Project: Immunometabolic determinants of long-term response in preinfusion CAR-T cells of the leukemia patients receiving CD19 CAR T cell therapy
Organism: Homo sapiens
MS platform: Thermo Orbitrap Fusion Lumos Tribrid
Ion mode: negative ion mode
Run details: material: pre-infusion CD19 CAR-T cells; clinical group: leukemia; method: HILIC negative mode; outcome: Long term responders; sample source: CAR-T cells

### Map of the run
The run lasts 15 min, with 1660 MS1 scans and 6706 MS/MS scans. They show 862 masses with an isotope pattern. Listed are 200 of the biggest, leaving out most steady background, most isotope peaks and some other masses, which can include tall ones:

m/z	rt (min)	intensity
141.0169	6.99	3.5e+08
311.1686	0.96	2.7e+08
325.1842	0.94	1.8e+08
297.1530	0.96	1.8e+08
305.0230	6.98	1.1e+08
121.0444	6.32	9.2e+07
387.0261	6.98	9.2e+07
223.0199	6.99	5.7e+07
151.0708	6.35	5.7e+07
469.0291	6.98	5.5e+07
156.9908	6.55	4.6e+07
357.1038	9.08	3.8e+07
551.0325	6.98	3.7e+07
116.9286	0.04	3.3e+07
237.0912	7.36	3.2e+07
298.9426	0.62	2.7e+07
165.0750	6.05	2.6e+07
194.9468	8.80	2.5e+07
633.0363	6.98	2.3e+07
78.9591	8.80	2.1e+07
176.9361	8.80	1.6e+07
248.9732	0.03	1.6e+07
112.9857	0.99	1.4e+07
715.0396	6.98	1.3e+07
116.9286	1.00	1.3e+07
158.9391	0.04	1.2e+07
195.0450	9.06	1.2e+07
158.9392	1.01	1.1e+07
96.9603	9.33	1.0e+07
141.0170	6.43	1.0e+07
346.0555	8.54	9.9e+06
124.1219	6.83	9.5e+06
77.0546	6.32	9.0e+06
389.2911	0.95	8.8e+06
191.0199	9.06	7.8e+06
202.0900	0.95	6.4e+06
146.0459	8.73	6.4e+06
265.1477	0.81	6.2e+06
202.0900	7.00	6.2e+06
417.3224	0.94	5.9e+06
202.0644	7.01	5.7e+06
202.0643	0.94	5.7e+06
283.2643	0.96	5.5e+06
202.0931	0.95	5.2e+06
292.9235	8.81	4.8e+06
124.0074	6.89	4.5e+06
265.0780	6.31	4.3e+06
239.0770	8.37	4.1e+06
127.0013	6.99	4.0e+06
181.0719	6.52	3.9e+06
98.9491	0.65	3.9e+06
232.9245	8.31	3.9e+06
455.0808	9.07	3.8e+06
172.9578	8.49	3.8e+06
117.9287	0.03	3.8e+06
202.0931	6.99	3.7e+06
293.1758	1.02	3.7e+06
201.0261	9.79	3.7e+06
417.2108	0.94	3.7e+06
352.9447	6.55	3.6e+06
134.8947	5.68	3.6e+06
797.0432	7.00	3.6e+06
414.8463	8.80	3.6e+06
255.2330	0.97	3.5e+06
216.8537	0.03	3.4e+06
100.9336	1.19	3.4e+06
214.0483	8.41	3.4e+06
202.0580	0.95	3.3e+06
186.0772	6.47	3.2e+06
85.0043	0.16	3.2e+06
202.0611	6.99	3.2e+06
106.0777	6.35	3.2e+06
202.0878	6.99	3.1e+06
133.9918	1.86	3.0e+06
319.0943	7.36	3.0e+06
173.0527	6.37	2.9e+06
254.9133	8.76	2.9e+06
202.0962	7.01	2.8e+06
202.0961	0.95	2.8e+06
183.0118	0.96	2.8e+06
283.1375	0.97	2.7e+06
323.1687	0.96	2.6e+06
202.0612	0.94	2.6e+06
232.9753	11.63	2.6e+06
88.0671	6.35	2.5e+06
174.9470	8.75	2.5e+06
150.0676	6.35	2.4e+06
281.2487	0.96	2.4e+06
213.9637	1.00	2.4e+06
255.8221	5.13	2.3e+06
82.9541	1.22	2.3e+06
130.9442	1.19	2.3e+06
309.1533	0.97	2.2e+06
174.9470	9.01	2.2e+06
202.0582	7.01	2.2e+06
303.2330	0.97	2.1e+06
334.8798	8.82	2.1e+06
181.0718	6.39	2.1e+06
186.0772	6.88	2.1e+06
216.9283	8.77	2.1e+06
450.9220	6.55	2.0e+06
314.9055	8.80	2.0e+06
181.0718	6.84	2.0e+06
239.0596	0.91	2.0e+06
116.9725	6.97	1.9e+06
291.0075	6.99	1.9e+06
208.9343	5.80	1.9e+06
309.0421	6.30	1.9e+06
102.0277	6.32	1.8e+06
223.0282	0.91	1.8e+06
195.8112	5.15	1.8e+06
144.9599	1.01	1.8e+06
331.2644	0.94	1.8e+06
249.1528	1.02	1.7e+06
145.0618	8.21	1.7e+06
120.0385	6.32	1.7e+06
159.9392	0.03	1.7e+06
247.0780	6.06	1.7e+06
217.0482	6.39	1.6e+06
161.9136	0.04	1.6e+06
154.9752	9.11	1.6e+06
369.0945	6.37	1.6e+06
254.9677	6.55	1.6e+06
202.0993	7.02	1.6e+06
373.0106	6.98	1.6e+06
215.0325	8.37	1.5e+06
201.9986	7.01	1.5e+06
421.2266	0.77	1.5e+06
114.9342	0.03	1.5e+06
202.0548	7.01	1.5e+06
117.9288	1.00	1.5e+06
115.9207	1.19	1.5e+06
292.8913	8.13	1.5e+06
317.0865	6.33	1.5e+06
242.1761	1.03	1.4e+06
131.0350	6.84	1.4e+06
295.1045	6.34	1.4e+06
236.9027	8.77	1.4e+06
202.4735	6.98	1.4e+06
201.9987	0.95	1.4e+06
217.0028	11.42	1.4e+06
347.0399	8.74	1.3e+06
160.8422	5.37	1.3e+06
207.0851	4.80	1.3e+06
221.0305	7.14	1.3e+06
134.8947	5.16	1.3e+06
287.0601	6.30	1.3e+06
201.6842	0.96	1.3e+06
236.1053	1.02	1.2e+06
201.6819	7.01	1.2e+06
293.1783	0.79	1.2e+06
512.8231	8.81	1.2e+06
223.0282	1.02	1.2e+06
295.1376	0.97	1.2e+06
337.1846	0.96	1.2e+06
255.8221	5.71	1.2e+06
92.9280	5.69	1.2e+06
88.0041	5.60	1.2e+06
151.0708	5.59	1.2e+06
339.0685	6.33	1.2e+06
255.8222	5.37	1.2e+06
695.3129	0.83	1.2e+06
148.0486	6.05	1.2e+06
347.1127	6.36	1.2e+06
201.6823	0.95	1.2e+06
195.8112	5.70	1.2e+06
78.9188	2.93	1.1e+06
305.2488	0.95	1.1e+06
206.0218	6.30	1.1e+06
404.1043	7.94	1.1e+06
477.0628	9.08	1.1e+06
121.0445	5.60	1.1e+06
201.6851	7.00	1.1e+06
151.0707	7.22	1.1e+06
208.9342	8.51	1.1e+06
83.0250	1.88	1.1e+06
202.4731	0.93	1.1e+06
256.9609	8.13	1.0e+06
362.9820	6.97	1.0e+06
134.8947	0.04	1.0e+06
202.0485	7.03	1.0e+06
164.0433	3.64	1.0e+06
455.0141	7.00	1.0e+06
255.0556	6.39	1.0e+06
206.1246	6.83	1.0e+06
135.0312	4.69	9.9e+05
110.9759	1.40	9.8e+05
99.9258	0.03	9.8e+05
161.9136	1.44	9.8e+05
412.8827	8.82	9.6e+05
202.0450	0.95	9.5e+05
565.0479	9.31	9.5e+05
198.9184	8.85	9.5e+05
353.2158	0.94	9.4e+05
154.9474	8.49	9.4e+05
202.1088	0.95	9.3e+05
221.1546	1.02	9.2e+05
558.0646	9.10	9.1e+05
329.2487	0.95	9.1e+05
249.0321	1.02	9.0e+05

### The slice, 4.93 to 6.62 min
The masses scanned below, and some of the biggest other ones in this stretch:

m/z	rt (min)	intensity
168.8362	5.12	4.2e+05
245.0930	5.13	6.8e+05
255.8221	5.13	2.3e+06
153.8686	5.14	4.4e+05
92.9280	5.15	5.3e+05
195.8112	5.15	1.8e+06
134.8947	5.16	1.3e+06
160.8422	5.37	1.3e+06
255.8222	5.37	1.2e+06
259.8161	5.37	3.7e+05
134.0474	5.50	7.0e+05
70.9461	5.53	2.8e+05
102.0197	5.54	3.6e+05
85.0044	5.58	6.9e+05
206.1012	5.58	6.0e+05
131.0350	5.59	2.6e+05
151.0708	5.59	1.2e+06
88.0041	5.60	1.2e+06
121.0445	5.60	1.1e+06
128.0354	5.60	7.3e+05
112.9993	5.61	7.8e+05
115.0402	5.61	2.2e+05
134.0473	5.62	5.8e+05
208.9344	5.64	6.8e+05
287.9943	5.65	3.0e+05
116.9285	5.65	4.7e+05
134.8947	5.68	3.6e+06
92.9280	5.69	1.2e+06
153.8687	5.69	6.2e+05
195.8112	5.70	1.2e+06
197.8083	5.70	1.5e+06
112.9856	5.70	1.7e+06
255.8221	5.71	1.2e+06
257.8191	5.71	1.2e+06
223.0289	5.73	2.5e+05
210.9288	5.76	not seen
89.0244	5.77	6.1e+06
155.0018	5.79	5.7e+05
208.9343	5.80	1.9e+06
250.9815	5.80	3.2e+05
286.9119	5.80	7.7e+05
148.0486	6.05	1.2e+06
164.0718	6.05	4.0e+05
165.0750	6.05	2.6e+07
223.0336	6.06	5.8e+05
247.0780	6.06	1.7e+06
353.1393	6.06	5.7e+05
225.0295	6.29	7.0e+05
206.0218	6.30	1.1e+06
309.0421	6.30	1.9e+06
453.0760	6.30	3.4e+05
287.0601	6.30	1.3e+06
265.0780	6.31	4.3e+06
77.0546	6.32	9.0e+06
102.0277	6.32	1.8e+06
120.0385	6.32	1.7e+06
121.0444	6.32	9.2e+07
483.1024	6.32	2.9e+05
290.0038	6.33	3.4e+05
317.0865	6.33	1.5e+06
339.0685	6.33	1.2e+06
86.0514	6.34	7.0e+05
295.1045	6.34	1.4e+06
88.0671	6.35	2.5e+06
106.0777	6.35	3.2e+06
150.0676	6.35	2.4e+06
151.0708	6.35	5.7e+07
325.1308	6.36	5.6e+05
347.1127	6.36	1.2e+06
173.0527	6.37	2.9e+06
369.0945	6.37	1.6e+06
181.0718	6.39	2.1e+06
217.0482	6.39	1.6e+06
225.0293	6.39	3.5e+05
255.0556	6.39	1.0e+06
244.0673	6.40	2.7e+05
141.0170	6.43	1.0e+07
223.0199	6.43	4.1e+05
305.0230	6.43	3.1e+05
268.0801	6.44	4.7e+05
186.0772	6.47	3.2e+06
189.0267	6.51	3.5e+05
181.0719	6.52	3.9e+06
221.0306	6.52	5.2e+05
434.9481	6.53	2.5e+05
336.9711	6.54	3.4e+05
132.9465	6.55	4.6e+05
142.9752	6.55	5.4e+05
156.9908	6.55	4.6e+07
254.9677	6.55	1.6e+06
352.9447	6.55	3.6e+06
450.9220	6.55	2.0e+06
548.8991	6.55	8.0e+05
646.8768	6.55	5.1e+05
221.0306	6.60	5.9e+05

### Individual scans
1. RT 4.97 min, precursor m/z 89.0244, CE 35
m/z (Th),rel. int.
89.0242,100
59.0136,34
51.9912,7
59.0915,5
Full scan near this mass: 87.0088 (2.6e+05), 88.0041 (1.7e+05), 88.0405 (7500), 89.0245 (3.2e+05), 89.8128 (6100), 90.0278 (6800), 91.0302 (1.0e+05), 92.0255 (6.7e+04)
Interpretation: Likely formula C3H6O3 ([M-H]-, ion C3H5O3-).
Structure candidates for C3H6O3 [M-H]-, most likely first:
3-hydroxypropionic acid, O=C(O)CCO, p=0.36
Methoxyacetic acid, COCC(=O)O, p=0.11
3-(hydroxymethyl)oxiran-2-ol, OCC1OC1O, p=0.10
none of these, p=0.43
Fragment ions:
59.0136: C2H3O2-
89.0242: C3H5O3- (precursor)

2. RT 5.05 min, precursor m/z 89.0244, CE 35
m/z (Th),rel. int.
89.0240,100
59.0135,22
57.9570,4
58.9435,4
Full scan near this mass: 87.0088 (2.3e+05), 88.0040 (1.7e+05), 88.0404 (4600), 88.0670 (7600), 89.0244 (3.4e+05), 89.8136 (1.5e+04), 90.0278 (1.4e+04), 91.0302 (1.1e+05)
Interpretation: Likely formula C3H6O3 ([M-H]-, ion C3H5O3-).
Structure candidates for C3H6O3 [M-H]-, most likely first:
3-hydroxypropionic acid, O=C(O)CCO, p=0.36
Methoxyacetic acid, COCC(=O)O, p=0.10
3-(hydroxymethyl)oxiran-2-ol, OCC1OC1O, p=0.10
none of these, p=0.44
Fragment ions:
59.0135: C2H3O2-
89.0240: C3H5O3- (precursor)

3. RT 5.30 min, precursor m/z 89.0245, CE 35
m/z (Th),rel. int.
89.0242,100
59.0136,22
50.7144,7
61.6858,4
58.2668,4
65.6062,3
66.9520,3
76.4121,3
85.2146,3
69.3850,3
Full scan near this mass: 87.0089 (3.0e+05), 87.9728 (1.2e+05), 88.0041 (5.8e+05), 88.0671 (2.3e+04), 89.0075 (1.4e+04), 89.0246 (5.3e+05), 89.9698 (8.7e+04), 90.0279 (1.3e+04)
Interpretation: Composition C3H5O3-; not identified further. A better scan would help confirm this.

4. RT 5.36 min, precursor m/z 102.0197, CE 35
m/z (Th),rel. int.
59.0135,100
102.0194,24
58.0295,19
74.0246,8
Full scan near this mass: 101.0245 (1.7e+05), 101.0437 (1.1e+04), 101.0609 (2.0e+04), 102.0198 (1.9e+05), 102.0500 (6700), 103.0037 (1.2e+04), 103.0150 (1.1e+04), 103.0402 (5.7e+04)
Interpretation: Likely formula C3H5NO3 ([M-H]-, ion C3H4NO3-).
Structure candidates for C3H5NO3 [M-H]-, most likely first:
N-formyl-N-hydroxyacetamide, CC(=O)N(O)C=O, p=0.15
N-formylglycine, O=CNCC(=O)O, p=0.09
3-hydroxy-2-oxopropanamide, NC(=O)C(=O)CO (in silico), p=0.03
none of these, p=0.73
Fragment ions:
58.0295: C2H4NO-
59.0135: C2H3O2-
74.0246: C2H4NO2-
102.0194: C3H4NO3- (precursor)

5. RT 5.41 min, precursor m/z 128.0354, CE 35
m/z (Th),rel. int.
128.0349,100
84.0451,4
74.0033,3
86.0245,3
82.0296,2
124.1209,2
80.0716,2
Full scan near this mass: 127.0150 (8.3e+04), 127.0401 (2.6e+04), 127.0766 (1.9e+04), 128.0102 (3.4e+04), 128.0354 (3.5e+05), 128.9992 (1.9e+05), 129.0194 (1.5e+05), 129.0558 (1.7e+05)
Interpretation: Composition C5H6NO3-; not identified further. Likely class: Carboxylic acids and derivatives.
Fragment ions:
82.0296: C4H4NO-
84.0451: C4H6NO-
86.0245: C3H4NO2-
128.0349: C5H6NO3- (precursor)

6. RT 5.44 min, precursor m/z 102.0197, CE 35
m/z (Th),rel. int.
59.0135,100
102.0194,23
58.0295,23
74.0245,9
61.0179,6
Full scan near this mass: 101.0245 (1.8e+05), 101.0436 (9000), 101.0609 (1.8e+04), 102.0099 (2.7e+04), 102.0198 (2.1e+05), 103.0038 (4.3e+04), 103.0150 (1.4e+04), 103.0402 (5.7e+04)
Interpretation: Likely formula C3H5NO3 ([M-H]-, ion C3H4NO3-).
Structure candidates for C3H5NO3 [M-H]-, most likely first:
N-formyl-N-hydroxyacetamide, CC(=O)N(O)C=O, p=0.15
N-formylglycine, O=CNCC(=O)O, p=0.09
3-hydroxy-2-oxopropanamide, NC(=O)C(=O)CO (in silico), p=0.03
none of these, p=0.73
Fragment ions:
58.0295: C2H4NO-
59.0135: C2H3O2-
74.0245: C2H4NO2-
102.0194: C3H4NO3- (precursor)

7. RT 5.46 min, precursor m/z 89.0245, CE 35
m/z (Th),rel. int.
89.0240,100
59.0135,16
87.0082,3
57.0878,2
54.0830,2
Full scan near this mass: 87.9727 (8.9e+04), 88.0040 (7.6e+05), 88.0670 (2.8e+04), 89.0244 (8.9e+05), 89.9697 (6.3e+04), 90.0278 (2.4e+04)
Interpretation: Likely formula C3H6O3 ([M-H]-, ion C3H5O3-).
Fragment ions:
59.0135: C2H3O2-
89.0240: C3H5O3- (precursor)

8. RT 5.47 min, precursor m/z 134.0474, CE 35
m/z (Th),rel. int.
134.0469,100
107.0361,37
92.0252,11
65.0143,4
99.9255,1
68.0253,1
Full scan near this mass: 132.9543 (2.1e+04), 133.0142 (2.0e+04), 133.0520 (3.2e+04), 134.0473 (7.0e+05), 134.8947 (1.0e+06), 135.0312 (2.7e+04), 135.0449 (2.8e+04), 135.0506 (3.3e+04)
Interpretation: Composition C5H4N5-; not identified further.
Fragment ions:
65.0143: C3HN2-
92.0252: C4H2N3-
107.0361: C4H3N4-
134.0469: C5H4N5- (precursor)

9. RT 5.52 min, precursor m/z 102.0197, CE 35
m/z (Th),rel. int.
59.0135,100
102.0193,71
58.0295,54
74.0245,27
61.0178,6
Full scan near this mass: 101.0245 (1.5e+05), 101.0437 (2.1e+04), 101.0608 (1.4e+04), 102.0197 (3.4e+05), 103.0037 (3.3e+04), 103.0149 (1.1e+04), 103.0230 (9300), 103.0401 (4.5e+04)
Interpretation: Likely formula C3H5NO3 ([M-H]-, ion C3H4NO3-).
Structure candidates for C3H5NO3 [M-H]-, most likely first:
N-formyl-N-hydroxyacetamide, CC(=O)N(O)C=O, p=0.15
N-formylglycine, O=CNCC(=O)O, p=0.09
3-hydroxy-2-oxopropanamide, NC(=O)C(=O)CO (in silico), p=0.03
none of these, p=0.73
Fragment ions:
58.0295: C2H4NO-
59.0135: C2H3O2-
74.0245: C2H4NO2-
102.0193: C3H4NO3- (precursor)

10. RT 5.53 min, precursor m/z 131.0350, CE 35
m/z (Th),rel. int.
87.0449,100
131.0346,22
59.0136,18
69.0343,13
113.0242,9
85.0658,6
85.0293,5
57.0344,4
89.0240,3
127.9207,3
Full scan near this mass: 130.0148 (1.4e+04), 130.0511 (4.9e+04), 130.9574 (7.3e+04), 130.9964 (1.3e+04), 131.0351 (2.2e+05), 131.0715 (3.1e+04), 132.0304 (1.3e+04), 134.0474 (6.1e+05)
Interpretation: Composition C5H7O4-; not identified further.
Fragment ions:
57.0344: C3H5O-
59.0136: C2H3O2-
69.0343: C4H5O-
85.0293: C4H5O2-
87.0449: C4H7O2-
113.0242: C5H5O3-
131.0346: C5H7O4- (precursor)

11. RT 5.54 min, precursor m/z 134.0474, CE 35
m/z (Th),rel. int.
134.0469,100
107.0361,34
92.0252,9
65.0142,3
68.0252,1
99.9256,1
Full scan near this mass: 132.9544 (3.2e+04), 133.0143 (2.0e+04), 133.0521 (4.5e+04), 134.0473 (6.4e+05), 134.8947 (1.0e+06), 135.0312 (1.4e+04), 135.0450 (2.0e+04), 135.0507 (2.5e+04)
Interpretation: C5H5N5, seen as [M-H]-. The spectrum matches Adenine, Nc1ncnc2[nH]cnc12 (MSI level 2). (Organoheterocyclic compounds > Imidazopyrimidines).
Fragment ions:
65.0142: C3HN2-
92.0252: C4H2N3-
107.0361: C4H3N4-
134.0469: C5H4N5- (precursor)

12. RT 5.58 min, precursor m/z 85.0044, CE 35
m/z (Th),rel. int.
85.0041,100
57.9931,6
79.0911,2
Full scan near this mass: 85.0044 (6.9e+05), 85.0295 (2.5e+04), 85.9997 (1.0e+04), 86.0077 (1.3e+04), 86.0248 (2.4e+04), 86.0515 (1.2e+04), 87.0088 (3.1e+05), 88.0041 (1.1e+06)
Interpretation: Likely formula C2H2N2O2 ([M-H]-, ion C2HN2O2-).
Fragment ions:
57.9931: CNO2-
85.0041: C2HN2O2- (precursor)

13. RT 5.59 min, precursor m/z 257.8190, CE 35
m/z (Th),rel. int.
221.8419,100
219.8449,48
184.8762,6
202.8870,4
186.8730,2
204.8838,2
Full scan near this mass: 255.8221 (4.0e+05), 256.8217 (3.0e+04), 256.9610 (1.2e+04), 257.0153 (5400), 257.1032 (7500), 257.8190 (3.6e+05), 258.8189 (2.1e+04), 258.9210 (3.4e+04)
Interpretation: Reads as inorganic or metal-containing ion.

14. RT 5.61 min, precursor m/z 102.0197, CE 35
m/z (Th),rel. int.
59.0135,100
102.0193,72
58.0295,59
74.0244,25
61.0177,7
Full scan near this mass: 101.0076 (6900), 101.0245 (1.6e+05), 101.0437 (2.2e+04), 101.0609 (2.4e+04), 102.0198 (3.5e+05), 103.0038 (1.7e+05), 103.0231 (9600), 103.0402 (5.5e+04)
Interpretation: Likely formula C3H5NO3 ([M-H]-, ion C3H4NO3-).
Structure candidates for C3H5NO3 [M-H]-, most likely first:
N-formyl-N-hydroxyacetamide, CC(=O)N(O)C=O, p=0.15
N-formylglycine, O=CNCC(=O)O, p=0.09
3-hydroxy-2-oxopropanamide, NC(=O)C(=O)CO (in silico), p=0.03
none of these, p=0.73
Fragment ions:
58.0295: C2H4NO-
59.0135: C2H3O2-
74.0244: C2H4NO2-
102.0193: C3H4NO3- (precursor)

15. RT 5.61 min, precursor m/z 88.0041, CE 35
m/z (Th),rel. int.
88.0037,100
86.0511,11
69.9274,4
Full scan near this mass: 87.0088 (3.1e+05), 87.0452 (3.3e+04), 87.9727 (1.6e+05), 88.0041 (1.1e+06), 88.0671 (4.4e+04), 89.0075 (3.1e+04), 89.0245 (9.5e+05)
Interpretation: Tentative composition C2H2NO3-.

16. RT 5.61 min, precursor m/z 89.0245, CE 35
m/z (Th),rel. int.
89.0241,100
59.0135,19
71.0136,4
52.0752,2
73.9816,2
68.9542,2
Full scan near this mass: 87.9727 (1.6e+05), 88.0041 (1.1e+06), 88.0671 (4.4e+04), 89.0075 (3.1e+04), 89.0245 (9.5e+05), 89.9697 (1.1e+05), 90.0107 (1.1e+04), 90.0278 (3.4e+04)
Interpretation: Likely formula C3H6O3 ([M-H]-, ion C3H5O3-).
Structure candidates for C3H6O3 [M-H]-, most likely first:
Dihydroxyacetone, O=C(CO)CO, p=0.32
3-hydroxypropionic acid, O=C(O)CCO, p=0.08
3-(hydroxymethyl)oxiran-2-ol, OCC1OC1O, p=0.04
none of these, p=0.56
Fragment ions:
59.0135: C2H3O2-
71.0136: C3H3O2-
89.0241: C3H5O3- (precursor)

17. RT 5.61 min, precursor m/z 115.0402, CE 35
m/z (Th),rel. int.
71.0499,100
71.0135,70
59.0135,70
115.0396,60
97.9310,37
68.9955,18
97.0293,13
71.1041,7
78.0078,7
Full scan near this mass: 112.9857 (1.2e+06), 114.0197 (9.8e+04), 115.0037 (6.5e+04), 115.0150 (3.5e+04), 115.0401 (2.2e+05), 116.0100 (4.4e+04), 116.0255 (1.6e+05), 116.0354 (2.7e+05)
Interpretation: Composition C5H7O3-; not identified further.
Fragment ions:
59.0135: C2H3O2-
71.0135: C3H3O2-
71.0499: C4H7O-
97.0293: C5H5O2-
115.0396: C5H7O3- (precursor)

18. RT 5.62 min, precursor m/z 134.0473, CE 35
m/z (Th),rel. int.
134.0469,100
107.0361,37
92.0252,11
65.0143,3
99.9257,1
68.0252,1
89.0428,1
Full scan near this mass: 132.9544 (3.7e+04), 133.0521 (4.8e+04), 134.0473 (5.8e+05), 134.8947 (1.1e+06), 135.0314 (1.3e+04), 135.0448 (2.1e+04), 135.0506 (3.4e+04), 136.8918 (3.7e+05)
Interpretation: Composition C5H4N5-; not identified further.
Fragment ions:
65.0143: C3HN2-
92.0252: C4H2N3-
107.0361: C4H3N4-
134.0469: C5H4N5- (precursor)

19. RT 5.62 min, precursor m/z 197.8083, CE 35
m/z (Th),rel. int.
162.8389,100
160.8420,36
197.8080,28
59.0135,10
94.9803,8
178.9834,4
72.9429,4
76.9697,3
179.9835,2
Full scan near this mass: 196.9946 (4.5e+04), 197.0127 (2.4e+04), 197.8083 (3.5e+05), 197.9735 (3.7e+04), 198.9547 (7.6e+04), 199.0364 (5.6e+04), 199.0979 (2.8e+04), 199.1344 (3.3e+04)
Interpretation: Reads as inorganic or metal-containing ion.

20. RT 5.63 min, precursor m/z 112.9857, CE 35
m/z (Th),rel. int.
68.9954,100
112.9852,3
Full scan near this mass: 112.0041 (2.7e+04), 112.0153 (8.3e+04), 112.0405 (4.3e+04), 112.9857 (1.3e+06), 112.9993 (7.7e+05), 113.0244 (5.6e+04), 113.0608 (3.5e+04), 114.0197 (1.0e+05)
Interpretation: Likely Trifluoroacetic acid, O=C(O)C(F)(F)F (C2HF3O2, [M-H]-). Likely class: Carboxylic acids and derivatives. A better scan would help confirm this.
Structure candidates for C2HF3O2 [M-H]-, most likely first:
Trifluoroacetic acid, O=C(O)C(F)(F)F, p=0.77
none of these, p=0.23
Fragment ions:
68.9954: CF3-
112.9852: C2F3O2- (precursor)

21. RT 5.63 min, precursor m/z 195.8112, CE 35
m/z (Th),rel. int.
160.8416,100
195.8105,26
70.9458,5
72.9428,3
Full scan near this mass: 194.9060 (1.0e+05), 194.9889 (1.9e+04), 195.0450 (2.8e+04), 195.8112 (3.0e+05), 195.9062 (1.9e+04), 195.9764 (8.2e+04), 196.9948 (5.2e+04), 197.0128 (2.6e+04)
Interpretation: Reads as inorganic or metal-containing ion.

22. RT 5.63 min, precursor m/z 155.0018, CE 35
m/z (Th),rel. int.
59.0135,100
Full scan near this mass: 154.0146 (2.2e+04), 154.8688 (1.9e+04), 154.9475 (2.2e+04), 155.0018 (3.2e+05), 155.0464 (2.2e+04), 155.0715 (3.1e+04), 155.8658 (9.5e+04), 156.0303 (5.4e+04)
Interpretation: Tentative composition C3H7O5S-. The call may need more than this one scan.
Structure candidates for C3H8O5S [M-H]-, most likely first:
LLQ, O=S(=O)(O)CC(O)CO, p=0.45
2,2-dihydroxypropane-1-sulfonic acid, CC(O)(O)CS(=O)(=O)O, p=0.03
none of these, p=0.52
Fragment ions:
59.0135: C2H3O2-

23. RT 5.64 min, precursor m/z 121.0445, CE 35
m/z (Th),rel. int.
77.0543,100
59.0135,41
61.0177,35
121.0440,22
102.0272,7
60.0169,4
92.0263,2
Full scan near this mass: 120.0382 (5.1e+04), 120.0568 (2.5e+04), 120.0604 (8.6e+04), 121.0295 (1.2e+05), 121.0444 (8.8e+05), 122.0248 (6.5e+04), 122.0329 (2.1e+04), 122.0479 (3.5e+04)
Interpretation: Neutral losses: CO2 to 77.0543.

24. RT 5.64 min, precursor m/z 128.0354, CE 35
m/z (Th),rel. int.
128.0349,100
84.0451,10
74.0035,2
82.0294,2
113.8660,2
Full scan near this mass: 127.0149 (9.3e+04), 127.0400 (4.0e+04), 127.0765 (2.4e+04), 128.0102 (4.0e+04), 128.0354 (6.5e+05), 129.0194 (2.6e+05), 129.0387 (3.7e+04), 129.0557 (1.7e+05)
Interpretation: Composition C5H6NO3-; not identified further.
Fragment ions:
82.0294: C4H4NO-
84.0451: C4H6NO-
128.0349: C5H6NO3- (precursor)

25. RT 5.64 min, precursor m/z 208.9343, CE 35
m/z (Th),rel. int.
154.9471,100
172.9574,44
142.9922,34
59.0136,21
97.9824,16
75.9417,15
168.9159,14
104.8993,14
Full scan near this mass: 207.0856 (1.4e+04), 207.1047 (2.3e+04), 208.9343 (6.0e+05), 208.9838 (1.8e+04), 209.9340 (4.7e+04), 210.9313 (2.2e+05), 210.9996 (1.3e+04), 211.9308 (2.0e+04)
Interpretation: Neutral losses: HCl to 172.9574.

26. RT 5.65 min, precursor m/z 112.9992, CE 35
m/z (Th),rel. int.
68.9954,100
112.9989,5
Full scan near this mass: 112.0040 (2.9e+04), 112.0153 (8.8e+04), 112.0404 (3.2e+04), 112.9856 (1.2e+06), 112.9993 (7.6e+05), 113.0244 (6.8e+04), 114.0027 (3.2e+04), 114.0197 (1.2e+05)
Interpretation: Tentative composition C3HN2O3-. A better scan would help confirm this. Some main peaks are unassigned, so the spectrum may be mixed. The spectrum may be mixed.

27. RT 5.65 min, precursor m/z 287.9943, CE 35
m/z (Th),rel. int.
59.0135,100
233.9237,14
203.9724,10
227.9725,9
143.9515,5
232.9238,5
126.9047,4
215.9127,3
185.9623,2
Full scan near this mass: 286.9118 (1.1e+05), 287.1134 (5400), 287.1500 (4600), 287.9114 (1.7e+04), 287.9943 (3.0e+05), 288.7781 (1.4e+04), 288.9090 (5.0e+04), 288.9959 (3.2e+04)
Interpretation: Tentative formulas, best first: C8H8N3O5P2- 0.63. If right, neutral C8H9N3O5P2, [M-H]-. If C8H8N3O5P2-: assigned product ions: 227.9725 C6H4N3O3P2-, 203.9724 C4H4N3O3P2-, 59.0135 C2H3O2-.

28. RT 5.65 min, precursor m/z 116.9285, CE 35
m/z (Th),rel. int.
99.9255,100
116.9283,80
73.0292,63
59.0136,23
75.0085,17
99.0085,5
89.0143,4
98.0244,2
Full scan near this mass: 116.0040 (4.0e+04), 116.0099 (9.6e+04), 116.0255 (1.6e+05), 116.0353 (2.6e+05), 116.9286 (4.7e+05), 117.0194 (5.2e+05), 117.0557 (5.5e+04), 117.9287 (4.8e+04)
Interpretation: Reads as inorganic or metal-containing ion. A better scan would help confirm this. The spectrum may be mixed.

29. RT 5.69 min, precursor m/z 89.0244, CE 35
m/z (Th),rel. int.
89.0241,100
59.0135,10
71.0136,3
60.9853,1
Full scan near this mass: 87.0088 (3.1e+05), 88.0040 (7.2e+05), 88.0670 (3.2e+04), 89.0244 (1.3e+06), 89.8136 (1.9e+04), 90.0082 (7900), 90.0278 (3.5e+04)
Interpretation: Likely formula C3H6O3 ([M-H]-, ion C3H5O3-).
Structure candidates for C3H6O3 [M-H]-, most likely first:
Dihydroxyacetone, O=C(CO)CO, p=0.36
cyclopropane-1,1,2-triol, OC1CC1(O)O, p=0.11
3-(hydroxymethyl)oxiran-2-ol, OCC1OC1O, p=0.09
2-(hydroxymethyl)oxiran-2-ol, OCC1(O)CO1, p=0.06
none of these, p=0.38
Fragment ions:
59.0135: C2H3O2-
71.0136: C3H3O2-
89.0241: C3H5O3- (precursor)

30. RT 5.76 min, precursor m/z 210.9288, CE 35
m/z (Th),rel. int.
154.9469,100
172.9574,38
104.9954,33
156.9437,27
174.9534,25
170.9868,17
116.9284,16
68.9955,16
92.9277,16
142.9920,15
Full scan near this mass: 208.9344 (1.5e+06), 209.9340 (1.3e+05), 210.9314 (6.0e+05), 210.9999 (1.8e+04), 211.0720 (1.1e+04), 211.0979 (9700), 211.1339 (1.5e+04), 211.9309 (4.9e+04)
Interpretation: Reads as inorganic or metal-containing ion.

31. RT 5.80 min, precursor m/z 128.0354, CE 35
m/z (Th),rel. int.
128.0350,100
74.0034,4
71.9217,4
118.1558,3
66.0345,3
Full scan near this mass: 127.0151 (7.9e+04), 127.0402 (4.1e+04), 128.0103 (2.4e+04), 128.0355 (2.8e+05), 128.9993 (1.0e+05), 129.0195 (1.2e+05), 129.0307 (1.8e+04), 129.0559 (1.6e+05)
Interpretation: Composition C5H6NO3-; not identified further.
Fragment ions:
66.0345: C4H4N-
128.0350: C5H6NO3- (precursor)

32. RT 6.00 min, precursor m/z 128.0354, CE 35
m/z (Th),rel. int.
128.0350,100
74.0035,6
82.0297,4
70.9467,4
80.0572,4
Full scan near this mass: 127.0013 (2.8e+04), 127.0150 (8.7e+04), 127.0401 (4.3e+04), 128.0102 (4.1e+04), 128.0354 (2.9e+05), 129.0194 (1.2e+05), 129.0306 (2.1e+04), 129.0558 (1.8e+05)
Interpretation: Composition C5H6NO3-; not identified further.
Fragment ions:
82.0297: C4H4NO-
128.0350: C5H6NO3- (precursor)

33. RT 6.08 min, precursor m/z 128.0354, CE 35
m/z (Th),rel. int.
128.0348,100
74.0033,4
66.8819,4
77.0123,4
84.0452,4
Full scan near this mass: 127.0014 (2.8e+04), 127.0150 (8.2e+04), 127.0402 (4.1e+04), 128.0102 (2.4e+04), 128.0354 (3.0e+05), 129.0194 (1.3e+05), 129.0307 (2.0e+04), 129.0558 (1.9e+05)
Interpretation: Composition C5H6NO3-; not identified further.
Fragment ions:
84.0452: C4H6NO-
128.0348: C5H6NO3- (precursor)

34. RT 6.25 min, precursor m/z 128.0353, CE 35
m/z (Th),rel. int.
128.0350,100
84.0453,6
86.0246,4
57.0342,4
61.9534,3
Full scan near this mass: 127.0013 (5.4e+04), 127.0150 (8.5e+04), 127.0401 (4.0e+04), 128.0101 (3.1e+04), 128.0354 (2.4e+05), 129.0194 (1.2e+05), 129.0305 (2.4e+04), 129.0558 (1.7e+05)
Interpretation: Composition C5H6NO3-; not identified further.
Fragment ions:
57.0342: C3H5O-
84.0453: C4H6NO-
86.0246: C3H4NO2-
128.0350: C5H6NO3- (precursor)

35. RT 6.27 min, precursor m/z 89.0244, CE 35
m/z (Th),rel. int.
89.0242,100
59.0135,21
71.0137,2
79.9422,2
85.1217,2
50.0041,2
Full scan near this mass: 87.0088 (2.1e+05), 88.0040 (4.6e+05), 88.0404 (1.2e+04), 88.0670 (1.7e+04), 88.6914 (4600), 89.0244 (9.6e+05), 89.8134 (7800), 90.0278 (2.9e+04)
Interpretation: Likely formula C3H6O3 ([M-H]-, ion C3H5O3-). Likely class: Organooxygen compounds.
Structure candidates for C3H6O3 [M-H]-, most likely first:
Dihydroxyacetone, O=C(CO)CO, p=0.36
3-hydroxypropionic acid, O=C(O)CCO, p=0.06
none of these, p=0.58
Fragment ions:
59.0135: C2H3O2-
71.0137: C3H3O2-
89.0242: C3H5O3- (precursor)

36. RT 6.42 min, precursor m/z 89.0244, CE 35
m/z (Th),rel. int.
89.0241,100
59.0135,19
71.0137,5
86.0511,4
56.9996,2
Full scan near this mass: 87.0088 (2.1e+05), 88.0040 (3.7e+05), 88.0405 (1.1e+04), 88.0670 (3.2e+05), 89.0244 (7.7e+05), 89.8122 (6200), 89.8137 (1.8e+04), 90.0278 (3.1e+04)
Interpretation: Composition C3H5O3-; not identified further. Possibly formed in the source.
Fragment ions:
59.0135: C2H3O2-
71.0137: C3H3O2-
89.0241: C3H5O3- (precursor)

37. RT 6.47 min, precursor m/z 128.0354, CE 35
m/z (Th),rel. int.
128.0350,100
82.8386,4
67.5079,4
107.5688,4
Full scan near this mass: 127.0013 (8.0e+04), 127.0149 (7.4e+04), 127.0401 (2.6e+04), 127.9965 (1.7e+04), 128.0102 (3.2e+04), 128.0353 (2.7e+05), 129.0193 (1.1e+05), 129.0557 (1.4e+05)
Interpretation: Composition C5H6NO3-; not identified further. A better scan would help confirm this.

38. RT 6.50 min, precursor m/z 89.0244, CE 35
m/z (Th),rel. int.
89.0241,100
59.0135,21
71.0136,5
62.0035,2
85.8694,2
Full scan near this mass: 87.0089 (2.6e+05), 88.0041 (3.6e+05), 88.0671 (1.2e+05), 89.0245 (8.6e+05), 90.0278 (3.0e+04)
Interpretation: Composition C3H5O3-; not identified further. Possibly formed in the source.
Fragment ions:
59.0135: C2H3O2-
71.0136: C3H3O2-
89.0241: C3H5O3- (precursor)

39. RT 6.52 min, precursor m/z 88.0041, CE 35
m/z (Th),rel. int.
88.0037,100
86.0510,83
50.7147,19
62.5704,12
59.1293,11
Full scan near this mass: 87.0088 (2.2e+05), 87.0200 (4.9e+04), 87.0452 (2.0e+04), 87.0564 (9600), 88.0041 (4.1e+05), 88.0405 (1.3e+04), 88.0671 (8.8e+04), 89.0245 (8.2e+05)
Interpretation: Composition C2H2NO3-; not identified further. A better scan would help confirm this.

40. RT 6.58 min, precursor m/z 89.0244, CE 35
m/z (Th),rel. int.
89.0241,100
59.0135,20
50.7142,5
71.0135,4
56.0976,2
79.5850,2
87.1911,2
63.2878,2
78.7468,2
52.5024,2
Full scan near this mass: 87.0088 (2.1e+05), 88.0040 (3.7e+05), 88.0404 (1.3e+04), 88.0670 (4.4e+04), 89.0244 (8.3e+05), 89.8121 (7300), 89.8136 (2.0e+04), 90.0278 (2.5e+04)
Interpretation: Composition C3H5O3-; not identified further. Likely class: Organooxygen compounds. Possibly formed in the source.
Fragment ions:
59.0135: C2H3O2-
71.0135: C3H3O2-
89.0241: C3H5O3- (precursor)

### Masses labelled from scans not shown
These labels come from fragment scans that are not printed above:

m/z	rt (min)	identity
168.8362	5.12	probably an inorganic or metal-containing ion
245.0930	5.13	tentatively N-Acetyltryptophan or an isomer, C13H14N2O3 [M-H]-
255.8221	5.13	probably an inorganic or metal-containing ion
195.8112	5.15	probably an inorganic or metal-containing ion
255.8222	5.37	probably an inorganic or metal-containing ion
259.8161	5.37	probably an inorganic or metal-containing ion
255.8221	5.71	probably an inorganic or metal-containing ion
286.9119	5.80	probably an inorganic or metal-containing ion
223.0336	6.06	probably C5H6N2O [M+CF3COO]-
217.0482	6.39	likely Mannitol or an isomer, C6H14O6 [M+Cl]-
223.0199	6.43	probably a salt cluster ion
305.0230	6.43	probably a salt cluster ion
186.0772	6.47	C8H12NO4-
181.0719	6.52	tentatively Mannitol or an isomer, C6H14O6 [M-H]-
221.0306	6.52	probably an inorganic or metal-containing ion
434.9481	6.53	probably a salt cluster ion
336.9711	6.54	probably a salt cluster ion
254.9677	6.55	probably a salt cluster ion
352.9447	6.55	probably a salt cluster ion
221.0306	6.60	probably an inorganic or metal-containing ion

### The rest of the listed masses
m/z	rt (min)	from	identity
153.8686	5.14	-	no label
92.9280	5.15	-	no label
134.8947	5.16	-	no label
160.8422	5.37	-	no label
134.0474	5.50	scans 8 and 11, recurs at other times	putatively Adenine, C5H5N5 [M-H]- (perhaps background, or a peak's tail)
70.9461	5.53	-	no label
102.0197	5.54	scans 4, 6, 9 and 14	probably C3H5NO3 [M-H]-
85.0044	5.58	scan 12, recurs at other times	probably C2H2N2O2 [M-H]- (perhaps background, or a peak's tail)
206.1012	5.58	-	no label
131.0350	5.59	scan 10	C5H7O4-
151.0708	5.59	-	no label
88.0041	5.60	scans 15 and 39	tentatively C2H2NO3-
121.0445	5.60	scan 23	no label
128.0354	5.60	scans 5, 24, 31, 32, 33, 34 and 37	C5H6NO3-
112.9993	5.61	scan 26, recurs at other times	tentatively C3HN2O3- (the spectrum may be mixed) (perhaps background, or a peak's tail)
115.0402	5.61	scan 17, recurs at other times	C5H7O3- (perhaps background, or a peak's tail)
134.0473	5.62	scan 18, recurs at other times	C5H4N5- (perhaps background, or a peak's tail)
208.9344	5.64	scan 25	no label
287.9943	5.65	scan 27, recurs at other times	no label (perhaps background, or a peak's tail)
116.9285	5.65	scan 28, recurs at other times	probably an inorganic or metal-containing ion (perhaps background, or a peak's tail)
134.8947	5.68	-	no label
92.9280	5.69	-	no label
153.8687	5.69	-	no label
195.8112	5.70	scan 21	probably an inorganic or metal-containing ion
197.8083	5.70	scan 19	probably an inorganic or metal-containing ion
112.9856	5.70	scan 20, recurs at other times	likely Trifluoroacetic acid, C2HF3O2 [M-H]-, usually a lab contaminant (perhaps background, or a peak's tail)
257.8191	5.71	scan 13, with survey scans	probably an isotope peak of 255.8221
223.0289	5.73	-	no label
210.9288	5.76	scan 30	probably an inorganic or metal-containing ion (not in the survey scan, so doubtful)
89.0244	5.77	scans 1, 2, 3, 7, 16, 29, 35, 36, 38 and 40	probably C3H6O3 [M-H]-
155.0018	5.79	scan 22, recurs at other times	tentatively C3H7O5S- (perhaps background, or a peak's tail)
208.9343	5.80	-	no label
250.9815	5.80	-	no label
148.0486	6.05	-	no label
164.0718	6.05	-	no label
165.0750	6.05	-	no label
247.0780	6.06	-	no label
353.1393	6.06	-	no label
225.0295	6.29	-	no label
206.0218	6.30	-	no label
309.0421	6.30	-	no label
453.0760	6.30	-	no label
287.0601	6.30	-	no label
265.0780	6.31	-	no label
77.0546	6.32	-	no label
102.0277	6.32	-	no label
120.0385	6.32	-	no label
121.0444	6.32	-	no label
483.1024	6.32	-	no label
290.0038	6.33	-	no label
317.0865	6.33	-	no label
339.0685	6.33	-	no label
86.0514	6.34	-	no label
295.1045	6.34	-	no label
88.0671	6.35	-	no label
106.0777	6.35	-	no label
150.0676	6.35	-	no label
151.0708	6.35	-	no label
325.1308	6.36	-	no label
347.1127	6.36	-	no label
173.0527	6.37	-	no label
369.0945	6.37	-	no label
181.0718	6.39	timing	probably [M-H]- of the molecule that gives 217.0482 (likely Mannitol or an isomer)
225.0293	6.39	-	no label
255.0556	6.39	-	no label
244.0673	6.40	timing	probably [M+NO3]- of the molecule that gives 217.0482 (likely Mannitol or an isomer)
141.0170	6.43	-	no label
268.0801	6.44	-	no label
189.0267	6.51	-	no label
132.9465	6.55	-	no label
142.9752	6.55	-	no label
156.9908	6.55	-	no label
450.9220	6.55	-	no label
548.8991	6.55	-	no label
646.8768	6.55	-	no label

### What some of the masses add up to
- At 6.39 min, 3 masses probably come from one molecule, likely Mannitol or an isomer (C6H14O6): 217.0482 [M+Cl]-, 181.0718 [M-H]- and 244.0673 [M+NO3]-.